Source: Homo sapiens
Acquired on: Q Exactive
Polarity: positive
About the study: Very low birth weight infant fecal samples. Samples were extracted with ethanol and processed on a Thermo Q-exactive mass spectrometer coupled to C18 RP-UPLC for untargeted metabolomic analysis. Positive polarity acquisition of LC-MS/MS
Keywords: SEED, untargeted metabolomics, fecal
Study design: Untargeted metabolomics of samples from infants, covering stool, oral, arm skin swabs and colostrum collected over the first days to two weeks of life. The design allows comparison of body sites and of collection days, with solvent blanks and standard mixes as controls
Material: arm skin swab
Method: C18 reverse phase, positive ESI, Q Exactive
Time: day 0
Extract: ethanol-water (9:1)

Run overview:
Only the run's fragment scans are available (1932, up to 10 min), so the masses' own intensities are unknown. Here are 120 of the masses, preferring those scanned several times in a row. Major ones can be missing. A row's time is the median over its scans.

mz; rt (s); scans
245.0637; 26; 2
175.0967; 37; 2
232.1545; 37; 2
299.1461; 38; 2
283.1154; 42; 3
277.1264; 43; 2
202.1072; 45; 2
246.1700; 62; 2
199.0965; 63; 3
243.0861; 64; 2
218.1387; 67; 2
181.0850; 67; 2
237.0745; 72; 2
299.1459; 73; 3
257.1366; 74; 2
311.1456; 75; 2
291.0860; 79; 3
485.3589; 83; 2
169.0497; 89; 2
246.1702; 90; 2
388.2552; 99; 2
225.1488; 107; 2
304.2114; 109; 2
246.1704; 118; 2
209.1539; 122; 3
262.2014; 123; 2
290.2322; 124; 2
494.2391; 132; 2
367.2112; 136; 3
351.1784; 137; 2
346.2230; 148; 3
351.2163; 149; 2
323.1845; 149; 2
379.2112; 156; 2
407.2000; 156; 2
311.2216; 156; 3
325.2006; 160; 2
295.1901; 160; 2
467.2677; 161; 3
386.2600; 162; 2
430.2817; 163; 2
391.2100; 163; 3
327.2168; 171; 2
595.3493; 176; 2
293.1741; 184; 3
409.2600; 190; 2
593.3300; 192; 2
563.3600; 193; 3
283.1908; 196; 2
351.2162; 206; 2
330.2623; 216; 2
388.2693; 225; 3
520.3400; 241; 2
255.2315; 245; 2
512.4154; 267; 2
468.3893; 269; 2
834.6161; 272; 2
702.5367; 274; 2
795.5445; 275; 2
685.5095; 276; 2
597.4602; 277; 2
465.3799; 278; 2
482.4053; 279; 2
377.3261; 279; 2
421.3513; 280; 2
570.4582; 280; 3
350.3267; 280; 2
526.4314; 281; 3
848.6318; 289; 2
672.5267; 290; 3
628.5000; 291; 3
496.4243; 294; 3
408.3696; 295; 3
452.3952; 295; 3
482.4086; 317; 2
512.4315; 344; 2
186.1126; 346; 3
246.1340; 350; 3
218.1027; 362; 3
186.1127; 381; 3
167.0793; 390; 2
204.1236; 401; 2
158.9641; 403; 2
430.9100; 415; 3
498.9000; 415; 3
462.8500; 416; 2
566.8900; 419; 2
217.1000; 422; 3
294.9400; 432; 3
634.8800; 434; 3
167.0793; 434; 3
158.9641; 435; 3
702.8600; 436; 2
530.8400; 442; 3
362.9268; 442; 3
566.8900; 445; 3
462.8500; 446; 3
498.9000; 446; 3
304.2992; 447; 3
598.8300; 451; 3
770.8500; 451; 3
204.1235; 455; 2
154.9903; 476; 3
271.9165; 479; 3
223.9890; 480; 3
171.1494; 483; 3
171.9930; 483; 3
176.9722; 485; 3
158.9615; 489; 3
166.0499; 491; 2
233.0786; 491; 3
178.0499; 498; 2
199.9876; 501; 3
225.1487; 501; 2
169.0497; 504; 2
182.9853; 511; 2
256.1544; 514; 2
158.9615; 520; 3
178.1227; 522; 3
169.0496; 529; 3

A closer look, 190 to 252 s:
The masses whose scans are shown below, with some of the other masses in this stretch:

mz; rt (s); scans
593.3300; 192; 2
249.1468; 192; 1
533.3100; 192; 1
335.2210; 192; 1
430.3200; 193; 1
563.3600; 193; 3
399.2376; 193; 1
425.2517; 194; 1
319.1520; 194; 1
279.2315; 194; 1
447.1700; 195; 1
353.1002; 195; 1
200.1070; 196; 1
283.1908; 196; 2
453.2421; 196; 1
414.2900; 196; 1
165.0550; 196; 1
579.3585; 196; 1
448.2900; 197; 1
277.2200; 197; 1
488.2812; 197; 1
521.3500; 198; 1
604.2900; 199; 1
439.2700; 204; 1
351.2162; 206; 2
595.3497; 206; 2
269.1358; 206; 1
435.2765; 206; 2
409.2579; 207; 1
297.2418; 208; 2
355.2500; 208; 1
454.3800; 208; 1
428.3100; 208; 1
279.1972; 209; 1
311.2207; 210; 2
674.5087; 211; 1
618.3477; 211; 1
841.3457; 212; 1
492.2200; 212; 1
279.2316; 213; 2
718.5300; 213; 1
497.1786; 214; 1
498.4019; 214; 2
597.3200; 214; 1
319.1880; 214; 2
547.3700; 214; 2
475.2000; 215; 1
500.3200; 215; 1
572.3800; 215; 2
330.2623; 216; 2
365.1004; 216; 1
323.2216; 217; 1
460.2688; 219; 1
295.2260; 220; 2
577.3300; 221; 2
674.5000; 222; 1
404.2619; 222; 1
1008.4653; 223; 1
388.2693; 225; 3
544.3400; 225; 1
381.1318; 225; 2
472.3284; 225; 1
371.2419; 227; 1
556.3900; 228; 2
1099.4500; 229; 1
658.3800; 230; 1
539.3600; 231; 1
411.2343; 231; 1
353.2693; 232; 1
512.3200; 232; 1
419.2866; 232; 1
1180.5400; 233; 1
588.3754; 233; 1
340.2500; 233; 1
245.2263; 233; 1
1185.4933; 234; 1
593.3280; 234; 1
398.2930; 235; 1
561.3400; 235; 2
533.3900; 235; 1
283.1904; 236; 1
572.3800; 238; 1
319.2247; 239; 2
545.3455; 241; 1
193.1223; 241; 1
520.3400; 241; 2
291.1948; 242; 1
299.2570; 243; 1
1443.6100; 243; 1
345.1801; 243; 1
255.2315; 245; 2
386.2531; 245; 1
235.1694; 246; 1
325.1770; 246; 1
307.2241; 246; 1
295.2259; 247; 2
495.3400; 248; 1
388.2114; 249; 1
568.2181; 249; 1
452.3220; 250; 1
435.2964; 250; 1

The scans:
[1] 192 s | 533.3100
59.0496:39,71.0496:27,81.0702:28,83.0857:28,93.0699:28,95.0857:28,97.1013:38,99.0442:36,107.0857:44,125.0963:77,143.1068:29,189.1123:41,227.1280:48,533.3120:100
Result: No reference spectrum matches. Tentative formulas, best first: C30H45O8+, score 0.37. By mass alone: 107.0857 C8H11+, 97.1013 C7H13+, 95.0857 C7H11+, 93.0699 C7H9+, 83.0857 C6H11+, 81.0702 C6H9+, 71.0496 C4H7O+, 59.0496 C3H7O+.

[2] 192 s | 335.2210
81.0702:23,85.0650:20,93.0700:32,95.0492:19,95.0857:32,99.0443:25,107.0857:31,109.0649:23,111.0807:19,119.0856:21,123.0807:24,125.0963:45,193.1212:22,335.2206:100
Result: Tentative composition C18H32NaO4+. Confidence 0.56.
Peaks:
- 81.0702 C6H9+
- 85.0650 C5H9O+
- 93.0700 C7H9+
- 95.0492 C6H7O+
- 95.0857 C7H11+
- 99.0443 C5H7O2+
- 107.0857 C8H11+
- 109.0649 C7H9O+
- 111.0807 C7H11O+
- 119.0856 C9H11+
- 125.0963 C8H13O+
- 193.1212 C10H18NaO2+ (loss of C8H14O2)
- 335.2206 C18H32NaO4+ precursor

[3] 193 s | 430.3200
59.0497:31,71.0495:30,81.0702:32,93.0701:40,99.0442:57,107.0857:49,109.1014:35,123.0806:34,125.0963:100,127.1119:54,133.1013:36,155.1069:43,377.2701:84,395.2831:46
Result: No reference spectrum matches. No confident formula. Mass differences fit H2O + NH3 to 395.2831. By mass alone: 133.1013 C10H13+, 109.1014 C8H13+, 107.0857 C8H11+, 93.0701 C7H9+, 81.0702 C6H9+, 71.0495 C4H7O+, 59.0497 C3H7O+.

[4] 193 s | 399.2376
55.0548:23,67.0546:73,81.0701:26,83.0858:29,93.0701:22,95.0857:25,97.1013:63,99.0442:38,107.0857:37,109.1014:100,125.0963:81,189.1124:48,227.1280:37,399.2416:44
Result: C21H35O7+; most likely C21H34O7 as [M+H]+. No structure assigned. Confidence 0.87.
Peaks:
- 55.0548 C4H7+
- 67.0546 C5H7+
- 81.0701 C6H9+
- 83.0858 C6H11+
- 93.0701 C7H9+
- 95.0857 C7H11+
- 97.1013 C7H13+
- 99.0442 C5H7O2+
- 107.0857 C8H11+
- 109.1014 C8H13+
- 125.0963 C8H13O+
- 189.1124 C9H17O4+
- 227.1280 C12H19O4+ (loss of C9H16O3)
- 399.2416 C21H35O7+ precursor

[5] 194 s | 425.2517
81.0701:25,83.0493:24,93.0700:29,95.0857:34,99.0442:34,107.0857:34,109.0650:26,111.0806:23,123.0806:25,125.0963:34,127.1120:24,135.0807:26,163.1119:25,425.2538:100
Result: C21H38NaO7+; most likely C21H38O7 as [M+Na]+. No structure assigned. This scan alone may not settle the call. Confidence 0.71.
Peaks:
- 81.0701 C6H9+
- 83.0493 C5H7O+
- 93.0700 C7H9+
- 95.0857 C7H11+
- 99.0442 C5H7O2+
- 107.0857 C8H11+
- 109.0650 C7H9O+
- 111.0806 C7H11O+
- 125.0963 C8H13O+
- 127.1120 C8H15O+
- 135.0807 C9H11O+
- 163.1119 C11H15O+
- 425.2538 C21H38NaO7+ precursor

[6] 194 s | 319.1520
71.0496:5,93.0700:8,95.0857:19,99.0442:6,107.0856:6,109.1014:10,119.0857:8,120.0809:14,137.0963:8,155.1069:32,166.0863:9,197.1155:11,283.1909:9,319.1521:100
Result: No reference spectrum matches. No confident formula. By mass alone: 120.0809 C8H10N+, 119.0857 C9H11+, 109.1014 C8H13+, 107.0856 C8H11+, 95.0857 C7H11+, 93.0700 C7H9+, 71.0496 C4H7O+. Commonly read as 120.0809 (phenylalanine immonium), though other structures fit.

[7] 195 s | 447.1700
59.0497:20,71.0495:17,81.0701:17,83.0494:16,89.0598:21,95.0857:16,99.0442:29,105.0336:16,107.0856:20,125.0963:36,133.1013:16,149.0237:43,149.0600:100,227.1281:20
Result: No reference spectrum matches. No confident formula. By mass alone: 133.1013 C10H13+, 107.0856 C8H11+, 95.0857 C7H11+, 89.0598 C4H9O2+, 81.0701 C6H9+, 71.0495 C4H7O+, 59.0497 C3H7O+. Commonly read as 89.0598 (polyethylene glycol unit), though other structures fit.

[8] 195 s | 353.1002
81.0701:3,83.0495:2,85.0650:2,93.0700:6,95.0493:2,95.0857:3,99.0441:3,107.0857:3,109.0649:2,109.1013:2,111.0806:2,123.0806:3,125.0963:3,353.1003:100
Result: C18H18NaO6+; most likely C18H18O6 as [M+Na]+. No structure assigned. This scan alone may not settle the call. Confidence 0.71.
Peaks:
- 81.0701 C6H9+
- 83.0495 C5H7O+
- 85.0650 C5H9O+
- 93.0700 C7H9+
- 95.0493 C6H7O+
- 95.0857 C7H11+
- 99.0441 C5H7O2+
- 107.0857 C8H11+
- 109.0649 C7H9O+
- 109.1013 C8H13+
- 111.0806 C7H11O+
- 125.0963 C8H13O+
- 353.1003 C18H18NaO6+ precursor

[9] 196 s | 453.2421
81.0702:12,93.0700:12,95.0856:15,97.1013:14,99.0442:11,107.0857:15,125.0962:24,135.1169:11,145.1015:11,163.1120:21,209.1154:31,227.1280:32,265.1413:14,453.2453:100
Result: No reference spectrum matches. No confident formula. By mass alone: 145.1015 C11H13+, 135.1169 C10H15+, 107.0857 C8H11+, 97.1013 C7H13+, 95.0856 C7H11+, 93.0700 C7H9+, 81.0702 C6H9+.

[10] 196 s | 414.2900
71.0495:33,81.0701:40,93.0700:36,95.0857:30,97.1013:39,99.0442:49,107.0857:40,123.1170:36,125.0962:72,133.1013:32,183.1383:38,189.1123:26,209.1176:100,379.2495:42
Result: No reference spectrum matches. No confident formula. By mass alone: 133.1013 C10H13+, 123.1170 C9H15+, 107.0857 C8H11+, 97.1013 C7H13+, 95.0857 C7H11+, 93.0700 C7H9+, 81.0701 C6H9+.

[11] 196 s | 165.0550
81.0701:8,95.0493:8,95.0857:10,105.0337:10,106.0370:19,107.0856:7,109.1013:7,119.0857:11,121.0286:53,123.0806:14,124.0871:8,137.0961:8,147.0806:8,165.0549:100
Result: Tentative composition C9H9O3+.

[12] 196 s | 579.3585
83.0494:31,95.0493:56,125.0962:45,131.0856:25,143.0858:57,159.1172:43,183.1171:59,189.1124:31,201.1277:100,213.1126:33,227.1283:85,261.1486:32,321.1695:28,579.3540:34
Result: Tentative composition C28H52NO11+. What was isolated is the M+1 isotope of that ion. Confidence 0.59.

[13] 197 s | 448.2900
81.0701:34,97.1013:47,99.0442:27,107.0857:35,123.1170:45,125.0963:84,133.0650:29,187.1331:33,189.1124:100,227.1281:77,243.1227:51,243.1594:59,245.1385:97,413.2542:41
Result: Tentative composition C22H42NO8+.
Peaks:
- 81.0701 C6H9+
- 97.1013 C7H13+
- 99.0442 C5H7O2+
- 107.0857 C8H11+
- 123.1170 C9H15+
- 125.0963 C8H13O+
- 133.0650 C9H9O+
- 187.1331 C10H19O3+
- 189.1124 C9H17O4+
- 227.1281 C12H19O4+
- 243.1227 C12H19O5+
- 243.1594 C13H23O4+
- 245.1385 C12H21O5+
- 413.2542 C22H37O7+ (loss of H2O + NH3)

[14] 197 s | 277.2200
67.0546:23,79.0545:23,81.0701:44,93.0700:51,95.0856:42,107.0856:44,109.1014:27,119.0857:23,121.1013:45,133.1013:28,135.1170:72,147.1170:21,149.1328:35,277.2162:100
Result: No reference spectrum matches. Tentative formulas, best first: C15H33O2S+, score 0.22. By mass alone: 67.0546 C5H7+.

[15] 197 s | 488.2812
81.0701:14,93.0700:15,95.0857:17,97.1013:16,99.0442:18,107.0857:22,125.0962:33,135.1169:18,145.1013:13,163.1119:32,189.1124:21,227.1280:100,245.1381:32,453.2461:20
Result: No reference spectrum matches. No confident formula. Mass differences fit H2O + NH3 to 453.2461. By mass alone: 145.1013 C11H13+, 135.1169 C10H15+, 107.0857 C8H11+, 97.1013 C7H13+, 95.0857 C7H11+, 93.0700 C7H9+, 81.0701 C6H9+.

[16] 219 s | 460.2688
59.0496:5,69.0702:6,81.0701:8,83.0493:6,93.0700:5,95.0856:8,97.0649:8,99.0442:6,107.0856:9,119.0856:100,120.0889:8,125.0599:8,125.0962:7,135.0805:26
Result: Level 4: C25H35N5O2 | [M+Na]+.
Peaks:
- 59.0496 C3H7O+
- 69.0702 C5H9+
- 81.0701 C6H9+
- 83.0493 C5H7O+
- 93.0700 C7H9+
- 95.0856 C7H11+
- 97.0649 C6H9O+
- 99.0442 C5H7O2+
- 107.0856 C8H11+
- 119.0856 C9H11+
- 125.0599 C7H9O2+
- 125.0962 C8H13O+
- 135.0805 C9H11O+

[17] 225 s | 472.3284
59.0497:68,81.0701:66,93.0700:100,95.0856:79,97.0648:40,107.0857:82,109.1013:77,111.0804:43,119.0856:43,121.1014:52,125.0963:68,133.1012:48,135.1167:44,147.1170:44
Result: Level 4: C25H42O7 | [M+NH4]+.
Peaks:
- 59.0497 C3H7O+
- 81.0701 C6H9+
- 93.0700 C7H9+
- 95.0856 C7H11+
- 97.0648 C6H9O+
- 107.0857 C8H11+
- 109.1013 C8H13+
- 111.0804 C7H11O+
- 119.0856 C9H11+
- 121.1014 C9H13+
- 125.0963 C8H13O+
- 133.1012 C10H13+
- 135.1167 C10H15+
- 147.1170 C11H15+

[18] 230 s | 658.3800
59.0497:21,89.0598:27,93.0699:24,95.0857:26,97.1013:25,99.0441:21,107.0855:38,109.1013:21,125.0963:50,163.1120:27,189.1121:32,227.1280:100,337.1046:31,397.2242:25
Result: C33H56NO12+; most likely C33H52O12 as [M+NH4]+. No structure assigned. This scan alone may not settle the call. Confidence 0.72.
Peaks:
- 59.0497 C3H7O+
- 89.0598 C4H9O2+
- 93.0699 C7H9+
- 95.0857 C7H11+
- 97.1013 C7H13+
- 99.0441 C5H7O2+
- 107.0855 C8H11+
- 109.1013 C8H13+
- 125.0963 C8H13O+
- 163.1120 C11H15O+
- 189.1121 C9H17O4+
- 227.1280 C12H19O4+
- 397.2242 C21H33O7+

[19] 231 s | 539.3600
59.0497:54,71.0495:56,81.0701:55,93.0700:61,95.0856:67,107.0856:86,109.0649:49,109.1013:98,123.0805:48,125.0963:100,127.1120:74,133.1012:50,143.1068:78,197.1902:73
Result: Tentative composition C30H51O8+. Confidence 0.88.
Peaks:
- 59.0497 C3H7O+
- 71.0495 C4H7O+
- 81.0701 C6H9+
- 93.0700 C7H9+
- 95.0856 C7H11+
- 107.0856 C8H11+
- 109.0649 C7H9O+
- 109.1013 C8H13+
- 125.0963 C8H13O+
- 127.1120 C8H15O+
- 133.1012 C10H13+
- 143.1068 C8H15O2+
- 197.1902 C13H25O+

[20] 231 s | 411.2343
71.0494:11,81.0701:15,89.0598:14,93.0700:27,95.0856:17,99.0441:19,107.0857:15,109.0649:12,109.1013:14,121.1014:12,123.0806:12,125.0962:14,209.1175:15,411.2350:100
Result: C20H36NaO7+; most likely C20H36O7 as [M+Na]+. No structure assigned. This scan alone may not settle the call. Confidence 0.74.
Peaks:
- 71.0494 C4H7O+
- 81.0701 C6H9+
- 89.0598 C4H9O2+
- 93.0700 C7H9+
- 95.0856 C7H11+
- 99.0441 C5H7O2+
- 107.0857 C8H11+
- 109.0649 C7H9O+
- 109.1013 C8H13+
- 121.1014 C9H13+
- 125.0962 C8H13O+
- 209.1175 C12H17O3+
- 411.2350 C20H36NaO7+ precursor

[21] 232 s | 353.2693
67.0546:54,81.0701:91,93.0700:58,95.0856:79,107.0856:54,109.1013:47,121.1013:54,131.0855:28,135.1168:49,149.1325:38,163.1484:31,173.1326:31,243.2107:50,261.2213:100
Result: Tentatively the lipid MG 18:3 (C21H36O4, [M+H]+). Confidence 0.57.
Peaks:
- 67.0546 C5H7+
- 81.0701 C6H9+
- 93.0700 C7H9+
- 95.0856 C7H11+
- 107.0856 C8H11+
- 109.1013 C8H13+
- 121.1013 C9H13+
- 131.0855 C10H11+
- 135.1168 C10H15+
- 149.1325 C11H17+
- 163.1484 C12H19+ (loss of C9H18O4)
- 173.1326 C13H17+
- 243.2107 C18H27+
- 261.2213 C18H29O+ (loss of C3H8O3)

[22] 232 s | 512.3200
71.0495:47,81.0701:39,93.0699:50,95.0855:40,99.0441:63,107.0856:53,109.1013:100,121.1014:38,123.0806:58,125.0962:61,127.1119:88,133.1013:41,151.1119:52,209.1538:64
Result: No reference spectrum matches. Tentative formulas, best first: C27H46NO8+, score 0.21; C31H46NO3S+, score 0.08. By mass alone: 133.1013 C10H13+, 121.1014 C9H13+, 109.1013 C8H13+, 107.0856 C8H11+, 95.0855 C7H11+, 93.0699 C7H9+, 81.0701 C6H9+.

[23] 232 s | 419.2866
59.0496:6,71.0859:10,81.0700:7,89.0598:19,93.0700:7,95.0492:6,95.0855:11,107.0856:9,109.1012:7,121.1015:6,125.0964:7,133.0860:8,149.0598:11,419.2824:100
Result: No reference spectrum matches. Tentative formulas, best first: C19H39N4O6+, score 0.15. By mass alone: 121.1015 C9H13+, 109.1012 C8H13+, 107.0856 C8H11+, 95.0855 C7H11+, 93.0700 C7H9+, 89.0598 C4H9O2+, 81.0700 C6H9+, 71.0859 C5H11+, 59.0496 C3H7O+. Commonly read as 89.0598 (polyethylene glycol unit), though other structures fit.

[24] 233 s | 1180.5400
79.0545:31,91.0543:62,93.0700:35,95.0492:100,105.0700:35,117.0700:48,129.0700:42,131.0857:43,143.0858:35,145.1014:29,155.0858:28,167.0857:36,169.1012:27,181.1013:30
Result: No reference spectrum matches. No confident formula. By mass alone: 169.1012 C13H13+, 155.0858 C12H11+, 145.1014 C11H13+, 143.0858 C11H11+, 131.0857 C10H11+, 129.0700 C10H9+, 117.0700 C9H9+, 105.0700 C8H9+, 93.0700 C7H9+, 91.0543 C7H7+, 79.0545 C6H7+. Commonly read as 91.0543 (benzyl or tropylium), though other structures fit.

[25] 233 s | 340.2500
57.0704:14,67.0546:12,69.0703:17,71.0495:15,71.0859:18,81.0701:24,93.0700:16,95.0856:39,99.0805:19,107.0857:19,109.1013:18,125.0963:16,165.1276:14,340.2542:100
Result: Tentative composition C19H34NO4+. This ion alone may not settle the call. Confidence 0.85.
Peaks:
- 57.0704 C4H9+
- 67.0546 C5H7+
- 69.0703 C5H9+
- 71.0495 C4H7O+
- 71.0859 C5H11+
- 81.0701 C6H9+
- 93.0700 C7H9+
- 95.0856 C7H11+
- 99.0805 C6H11O+
- 107.0857 C8H11+
- 109.1013 C8H13+
- 125.0963 C8H13O+
- 165.1276 C11H17O+ (loss of C8H17NO3)

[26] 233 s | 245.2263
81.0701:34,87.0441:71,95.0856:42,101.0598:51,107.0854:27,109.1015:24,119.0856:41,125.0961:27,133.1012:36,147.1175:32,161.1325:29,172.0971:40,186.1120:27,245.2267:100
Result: The ion is C18H29+. Confidence 0.96.
Peaks:
- 81.0701 C6H9+ (loss of C12H20)
- 95.0856 C7H11+ (loss of C11H18)
- 107.0854 C8H11+ (loss of C10H18)
- 109.1015 C8H13+ (loss of C10H16)
- 119.0856 C9H11+ (loss of C9H18)
- 133.1012 C10H13+ (loss of C8H16)
- 147.1175 C11H15+ (loss of C7H14)
- 161.1325 C12H17+ (loss of C6H12)
- 245.2267 C18H29+ precursor

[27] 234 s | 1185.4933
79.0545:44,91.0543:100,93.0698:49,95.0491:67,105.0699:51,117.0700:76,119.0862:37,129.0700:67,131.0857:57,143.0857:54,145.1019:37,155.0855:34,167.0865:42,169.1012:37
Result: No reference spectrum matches. No confident formula. By mass alone: 169.1012 C13H13+, 155.0855 C12H11+, 145.1019 C11H13+, 143.0857 C11H11+, 131.0857 C10H11+, 129.0700 C10H9+, 119.0862 C9H11+, 117.0700 C9H9+, 105.0699 C8H9+, 93.0698 C7H9+, 91.0543 C7H7+, 79.0545 C6H7+. Commonly read as 91.0543 (benzyl or tropylium), though other structures fit.

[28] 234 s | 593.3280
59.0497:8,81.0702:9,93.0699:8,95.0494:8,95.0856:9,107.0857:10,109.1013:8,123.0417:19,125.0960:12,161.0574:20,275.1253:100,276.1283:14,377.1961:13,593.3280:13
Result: C30H50NaO10+; most likely C30H50O10 as [M+Na]+. No structure assigned. This ion alone may not settle the call. Confidence 0.79.
Peaks:
- 59.0497 C3H7O+
- 81.0702 C6H9+
- 93.0699 C7H9+
- 95.0494 C6H7O+
- 95.0856 C7H11+
- 107.0857 C8H11+
- 109.1013 C8H13+
- 123.0417 C5H8NaO2+
- 125.0960 C8H13O+
- 161.0574 C8H10NaO2+
- 275.1253 C14H20NaO4+
- 593.3280 C30H50NaO10+ precursor

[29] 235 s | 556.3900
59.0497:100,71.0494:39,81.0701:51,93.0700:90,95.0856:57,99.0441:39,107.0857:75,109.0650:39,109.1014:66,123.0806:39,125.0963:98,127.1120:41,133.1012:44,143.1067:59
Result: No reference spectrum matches. No confident formula. By mass alone: 133.1012 C10H13+, 109.1014 C8H13+, 107.0857 C8H11+, 95.0856 C7H11+, 93.0700 C7H9+, 81.0701 C6H9+, 59.0497 C3H7O+.

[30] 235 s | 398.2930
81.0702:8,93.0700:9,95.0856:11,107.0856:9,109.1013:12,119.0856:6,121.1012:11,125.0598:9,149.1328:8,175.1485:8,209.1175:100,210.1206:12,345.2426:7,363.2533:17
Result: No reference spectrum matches. Tentative formulas, best first: C22H40NO5+, score 0.31. By mass alone: 149.1328 C11H17+, 121.1012 C9H13+, 119.0856 C9H11+, 109.1013 C8H13+, 107.0856 C8H11+, 95.0856 C7H11+, 93.0700 C7H9+, 81.0702 C6H9+.

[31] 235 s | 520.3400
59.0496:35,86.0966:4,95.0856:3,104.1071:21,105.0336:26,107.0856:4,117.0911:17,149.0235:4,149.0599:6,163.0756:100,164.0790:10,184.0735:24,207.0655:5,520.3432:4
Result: Tentative composition C26H51NO7P+. Confidence 0.59.
Peaks:
- 59.0496 C3H7O+
- 86.0966 C5H12N+
- 104.1071 C5H14NO+
- 105.0336 C7H5O+
- 117.0911 C6H13O2+
- 149.0235 C8H5O3+
- 149.0599 C9H9O2+
- 163.0756 C10H11O2+
- 184.0735 C5H15NO4P+
- 207.0655 C11H11O4+
- 520.3432 C26H51NO7P+ precursor

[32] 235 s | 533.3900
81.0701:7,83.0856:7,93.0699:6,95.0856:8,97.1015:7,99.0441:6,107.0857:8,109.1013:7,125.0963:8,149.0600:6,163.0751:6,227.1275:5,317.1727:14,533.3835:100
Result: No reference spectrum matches. No confident formula. By mass alone: 109.1013 C8H13+, 107.0857 C8H11+, 97.1015 C7H13+, 95.0856 C7H11+, 93.0699 C7H9+, 83.0856 C6H11+, 81.0701 C6H9+.

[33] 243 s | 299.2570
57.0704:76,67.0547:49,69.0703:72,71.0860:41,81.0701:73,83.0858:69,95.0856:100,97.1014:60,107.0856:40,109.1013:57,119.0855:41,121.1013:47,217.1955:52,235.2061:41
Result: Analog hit: FA 18:1 | [M+H]+ | delta +15.9949 | +O. That gives C18H34O3 ([M+H]+). Likely change: an extra oxygen (hydroxylated or oxidized form). The scaffold is a hypothesis.
Peaks:
- 57.0704 C4H9+
- 67.0547 C5H7+
- 69.0703 C5H9+
- 71.0860 C5H11+
- 81.0701 C6H9+
- 83.0858 C6H11+
- 95.0856 C7H11+
- 97.1014 C7H13+
- 107.0856 C8H11+
- 109.1013 C8H13+ (loss of C10H22O3)
- 119.0855 C9H11+
- 121.1013 C9H13+
- 235.2061 C16H27O+

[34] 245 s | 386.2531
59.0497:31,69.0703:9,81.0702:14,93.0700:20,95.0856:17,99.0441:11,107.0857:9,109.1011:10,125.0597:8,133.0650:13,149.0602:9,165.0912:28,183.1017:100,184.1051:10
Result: Tentative composition C20H36NO6+. Confidence 0.62.
Peaks:
- 59.0497 C3H7O+
- 69.0703 C5H9+
- 81.0702 C6H9+
- 93.0700 C7H9+
- 95.0856 C7H11+
- 99.0441 C5H7O2+
- 107.0857 C8H11+
- 109.1011 C8H13+
- 125.0597 C7H9O2+
- 133.0650 C9H9O+
- 149.0602 C9H9O2+
- 165.0912 C10H13O2+
- 183.1017 C10H15O3+

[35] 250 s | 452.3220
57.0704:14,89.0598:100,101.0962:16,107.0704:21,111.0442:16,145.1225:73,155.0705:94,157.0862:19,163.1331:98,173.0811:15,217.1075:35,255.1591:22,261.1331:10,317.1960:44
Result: [M+NH4]+ of C22H42O8, probably Bis[2-(2-butoxyethoxy)ethyl] hexandioate, CCCCOCCOCCOC(=O)CCCCC(=O)OCCOCCOCCCC. Confidence 0.71.
Peaks:
- 57.0704 C4H9+ (piece *CCCC)
- 89.0598 C4H9O2+
- 101.0962 C6H13O+ (piece *CCOCCCC)
- 107.0704 C4H11O3+
- 111.0442 C6H7O2+
- 145.1225 C8H17O2+ (piece *CCOCCOCCCC)
- 155.0705 C8H11O3+
- 157.0862 C8H13O3+
- 163.1331 C8H19O3+ (piece *OCCOCCOCCCC)
- 173.0811 C8H13O4+
- 217.1075 C10H17O5+
Structure candidates for C22H42O8 [M+NH4]+, most likely first:
- Bis[2-(2-butoxyethoxy)ethyl] hexandioate, CCCCOCCOCCOC(=O)CCCCC(=O)OCCOCCOCCCC 0.71
- bis[2-(2-butoxyethoxy)ethyl] 2-propylpropanedioate, CCCCOCCOCCOC(=O)C(CCC)C(=O)OCCOCCOCCCC 0.03
- not listed 0.26

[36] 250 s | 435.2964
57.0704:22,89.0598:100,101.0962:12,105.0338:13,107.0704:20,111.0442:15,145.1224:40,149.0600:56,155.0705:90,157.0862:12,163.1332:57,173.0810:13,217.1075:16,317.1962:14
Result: Comes out with scan 35, and together they fit one molecule, C22H42O8, as [M+NH4]+ there and [M+H]+ here. Tentative: Bis[2-(2-butoxyethoxy)ethyl] hexandioate (C22H42O8, [M+H]+), CCCCOCCOCCOC(=O)CCCCC(=O)OCCOCCOCCCC, or a close isomer.
Peaks:
- 57.0704 C4H9+
- 89.0598 C4H9O2+
- 101.0962 C6H13O+
- 107.0704 C4H11O3+
- 111.0442 C6H7O2+
- 145.1224 C8H17O2+
- 155.0705 C8H11O3+
- 157.0862 C8H13O3+
- 163.1332 C8H19O3+
- 173.0810 C8H13O4+
- 217.1075 C10H17O5+
- 317.1962 C16H29O6+ (loss of C6H14O2)

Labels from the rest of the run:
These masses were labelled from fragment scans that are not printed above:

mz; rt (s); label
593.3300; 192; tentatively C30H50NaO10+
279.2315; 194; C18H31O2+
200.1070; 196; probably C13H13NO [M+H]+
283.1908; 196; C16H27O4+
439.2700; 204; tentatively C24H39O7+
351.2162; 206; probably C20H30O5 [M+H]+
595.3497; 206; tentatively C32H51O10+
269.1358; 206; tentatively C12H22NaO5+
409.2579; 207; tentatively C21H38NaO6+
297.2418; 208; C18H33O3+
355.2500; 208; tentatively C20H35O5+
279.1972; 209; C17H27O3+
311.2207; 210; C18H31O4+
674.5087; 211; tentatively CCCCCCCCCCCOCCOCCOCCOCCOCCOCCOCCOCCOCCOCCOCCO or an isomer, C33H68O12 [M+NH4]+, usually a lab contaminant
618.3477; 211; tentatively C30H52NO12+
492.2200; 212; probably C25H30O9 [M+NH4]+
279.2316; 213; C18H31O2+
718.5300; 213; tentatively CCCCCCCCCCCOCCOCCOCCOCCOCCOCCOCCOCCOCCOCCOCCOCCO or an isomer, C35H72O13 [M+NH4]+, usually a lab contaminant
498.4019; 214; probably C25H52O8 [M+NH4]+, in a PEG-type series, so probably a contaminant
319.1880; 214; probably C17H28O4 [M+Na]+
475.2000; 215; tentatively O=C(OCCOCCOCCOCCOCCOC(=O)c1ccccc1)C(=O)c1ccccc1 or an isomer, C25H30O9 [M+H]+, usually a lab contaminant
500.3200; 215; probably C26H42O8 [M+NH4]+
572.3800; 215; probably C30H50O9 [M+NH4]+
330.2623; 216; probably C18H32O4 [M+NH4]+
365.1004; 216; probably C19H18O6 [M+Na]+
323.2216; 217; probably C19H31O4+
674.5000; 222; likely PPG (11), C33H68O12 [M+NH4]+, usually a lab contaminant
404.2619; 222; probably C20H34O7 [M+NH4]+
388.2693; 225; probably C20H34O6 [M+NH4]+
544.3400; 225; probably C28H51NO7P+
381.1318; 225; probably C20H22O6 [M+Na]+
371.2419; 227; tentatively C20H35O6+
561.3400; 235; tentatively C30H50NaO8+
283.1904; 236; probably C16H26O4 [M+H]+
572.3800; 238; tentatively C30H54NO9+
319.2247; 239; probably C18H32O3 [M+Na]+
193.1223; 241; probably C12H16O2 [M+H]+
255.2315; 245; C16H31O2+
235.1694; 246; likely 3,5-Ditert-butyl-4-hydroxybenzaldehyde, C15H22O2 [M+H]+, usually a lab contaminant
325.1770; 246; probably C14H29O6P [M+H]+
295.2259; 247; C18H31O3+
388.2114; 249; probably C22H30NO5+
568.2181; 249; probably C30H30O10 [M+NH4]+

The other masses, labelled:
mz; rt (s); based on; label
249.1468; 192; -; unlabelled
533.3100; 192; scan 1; unlabelled
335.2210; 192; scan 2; tentatively C18H32NaO4+
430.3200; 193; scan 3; unlabelled
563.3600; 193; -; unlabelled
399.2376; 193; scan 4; probably C21H34O7 [M+H]+
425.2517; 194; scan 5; probably C21H38O7 [M+Na]+
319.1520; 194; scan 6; unlabelled
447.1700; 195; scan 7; unlabelled
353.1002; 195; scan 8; probably C18H18O6 [M+Na]+
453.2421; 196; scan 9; unlabelled
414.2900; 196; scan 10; unlabelled
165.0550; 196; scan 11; tentatively C9H9O3+
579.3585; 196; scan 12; perhaps an isotope peak of C28H52NO11+
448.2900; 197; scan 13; tentatively C22H42NO8+
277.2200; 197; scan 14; unlabelled
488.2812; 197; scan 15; unlabelled
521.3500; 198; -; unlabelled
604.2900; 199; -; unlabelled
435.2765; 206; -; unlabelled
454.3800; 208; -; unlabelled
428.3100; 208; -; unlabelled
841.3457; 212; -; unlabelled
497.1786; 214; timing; probably [M+Na]+ of the molecule that gives 475.2000 (C25H30O9), usually a lab contaminant
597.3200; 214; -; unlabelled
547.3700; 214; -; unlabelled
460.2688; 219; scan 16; probably C25H35N5O2 [M+Na]+
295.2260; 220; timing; probably [M+H-H2O]+ of the molecule that gives 330.2623 (C18H32O4)
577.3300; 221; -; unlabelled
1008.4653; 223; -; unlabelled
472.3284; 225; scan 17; probably C25H42O7 [M+NH4]+
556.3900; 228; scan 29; unlabelled
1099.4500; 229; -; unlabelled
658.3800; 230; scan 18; probably C33H52O12 [M+NH4]+
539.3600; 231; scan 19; tentatively C30H51O8+
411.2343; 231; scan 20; probably C20H36O7 [M+Na]+
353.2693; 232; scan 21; tentatively MG 18:3, C21H36O4 [M+H]+
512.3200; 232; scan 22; unlabelled
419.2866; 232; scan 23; unlabelled
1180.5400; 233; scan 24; unlabelled
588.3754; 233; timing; probably [M+NH4]+ of the molecule that gives 593.3280 (C30H50O10)
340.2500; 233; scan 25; tentatively C19H34NO4+
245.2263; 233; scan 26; C18H29+
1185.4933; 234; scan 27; unlabelled
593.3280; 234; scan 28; probably C30H50O10 [M+Na]+
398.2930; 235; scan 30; unlabelled
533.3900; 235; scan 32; unlabelled
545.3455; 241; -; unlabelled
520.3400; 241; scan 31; tentatively C26H51NO7P+
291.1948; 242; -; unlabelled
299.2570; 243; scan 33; probably C18H34O3 [M+H]+
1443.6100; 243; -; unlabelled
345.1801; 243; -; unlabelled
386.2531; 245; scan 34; tentatively C20H36NO6+
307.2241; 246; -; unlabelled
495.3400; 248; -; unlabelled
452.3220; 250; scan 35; likely Bis[2-(2-butoxyethoxy)ethyl] hexandioate, C22H42O8 [M+NH4]+, usually a lab contaminant
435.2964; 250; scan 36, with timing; probably [M+H]+ of the molecule that gives 452.3220 (likely Bis[2-(2-butoxyethoxy)ethyl] hexandioate), usually a lab contaminant

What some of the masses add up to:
- At 215 s, 2 masses probably come from one molecule, tentatively O=C(OCCOCCOCCOCCOCCOC(=O)c1ccccc1)C(=O)c1ccccc1 or an isomer (C25H30O9), usually a lab contaminant: 475.2000 [M+H]+ and 497.1786 [M+Na]+.
- At 216 s, 2 masses probably come from one molecule, C18H32O4: 330.2623 [M+NH4]+ and 295.2260 [M+H-H2O]+.
- At 234 s, 2 masses probably come from one molecule, C30H50O10: 593.3280 [M+Na]+ and 588.3754 [M+NH4]+.
- At 250 s, 2 masses probably come from one molecule, likely Bis[2-(2-butoxyethoxy)ethyl] hexandioate (C22H42O8), usually a lab contaminant: 452.3220 [M+NH4]+ and 435.2964 [M+H]+.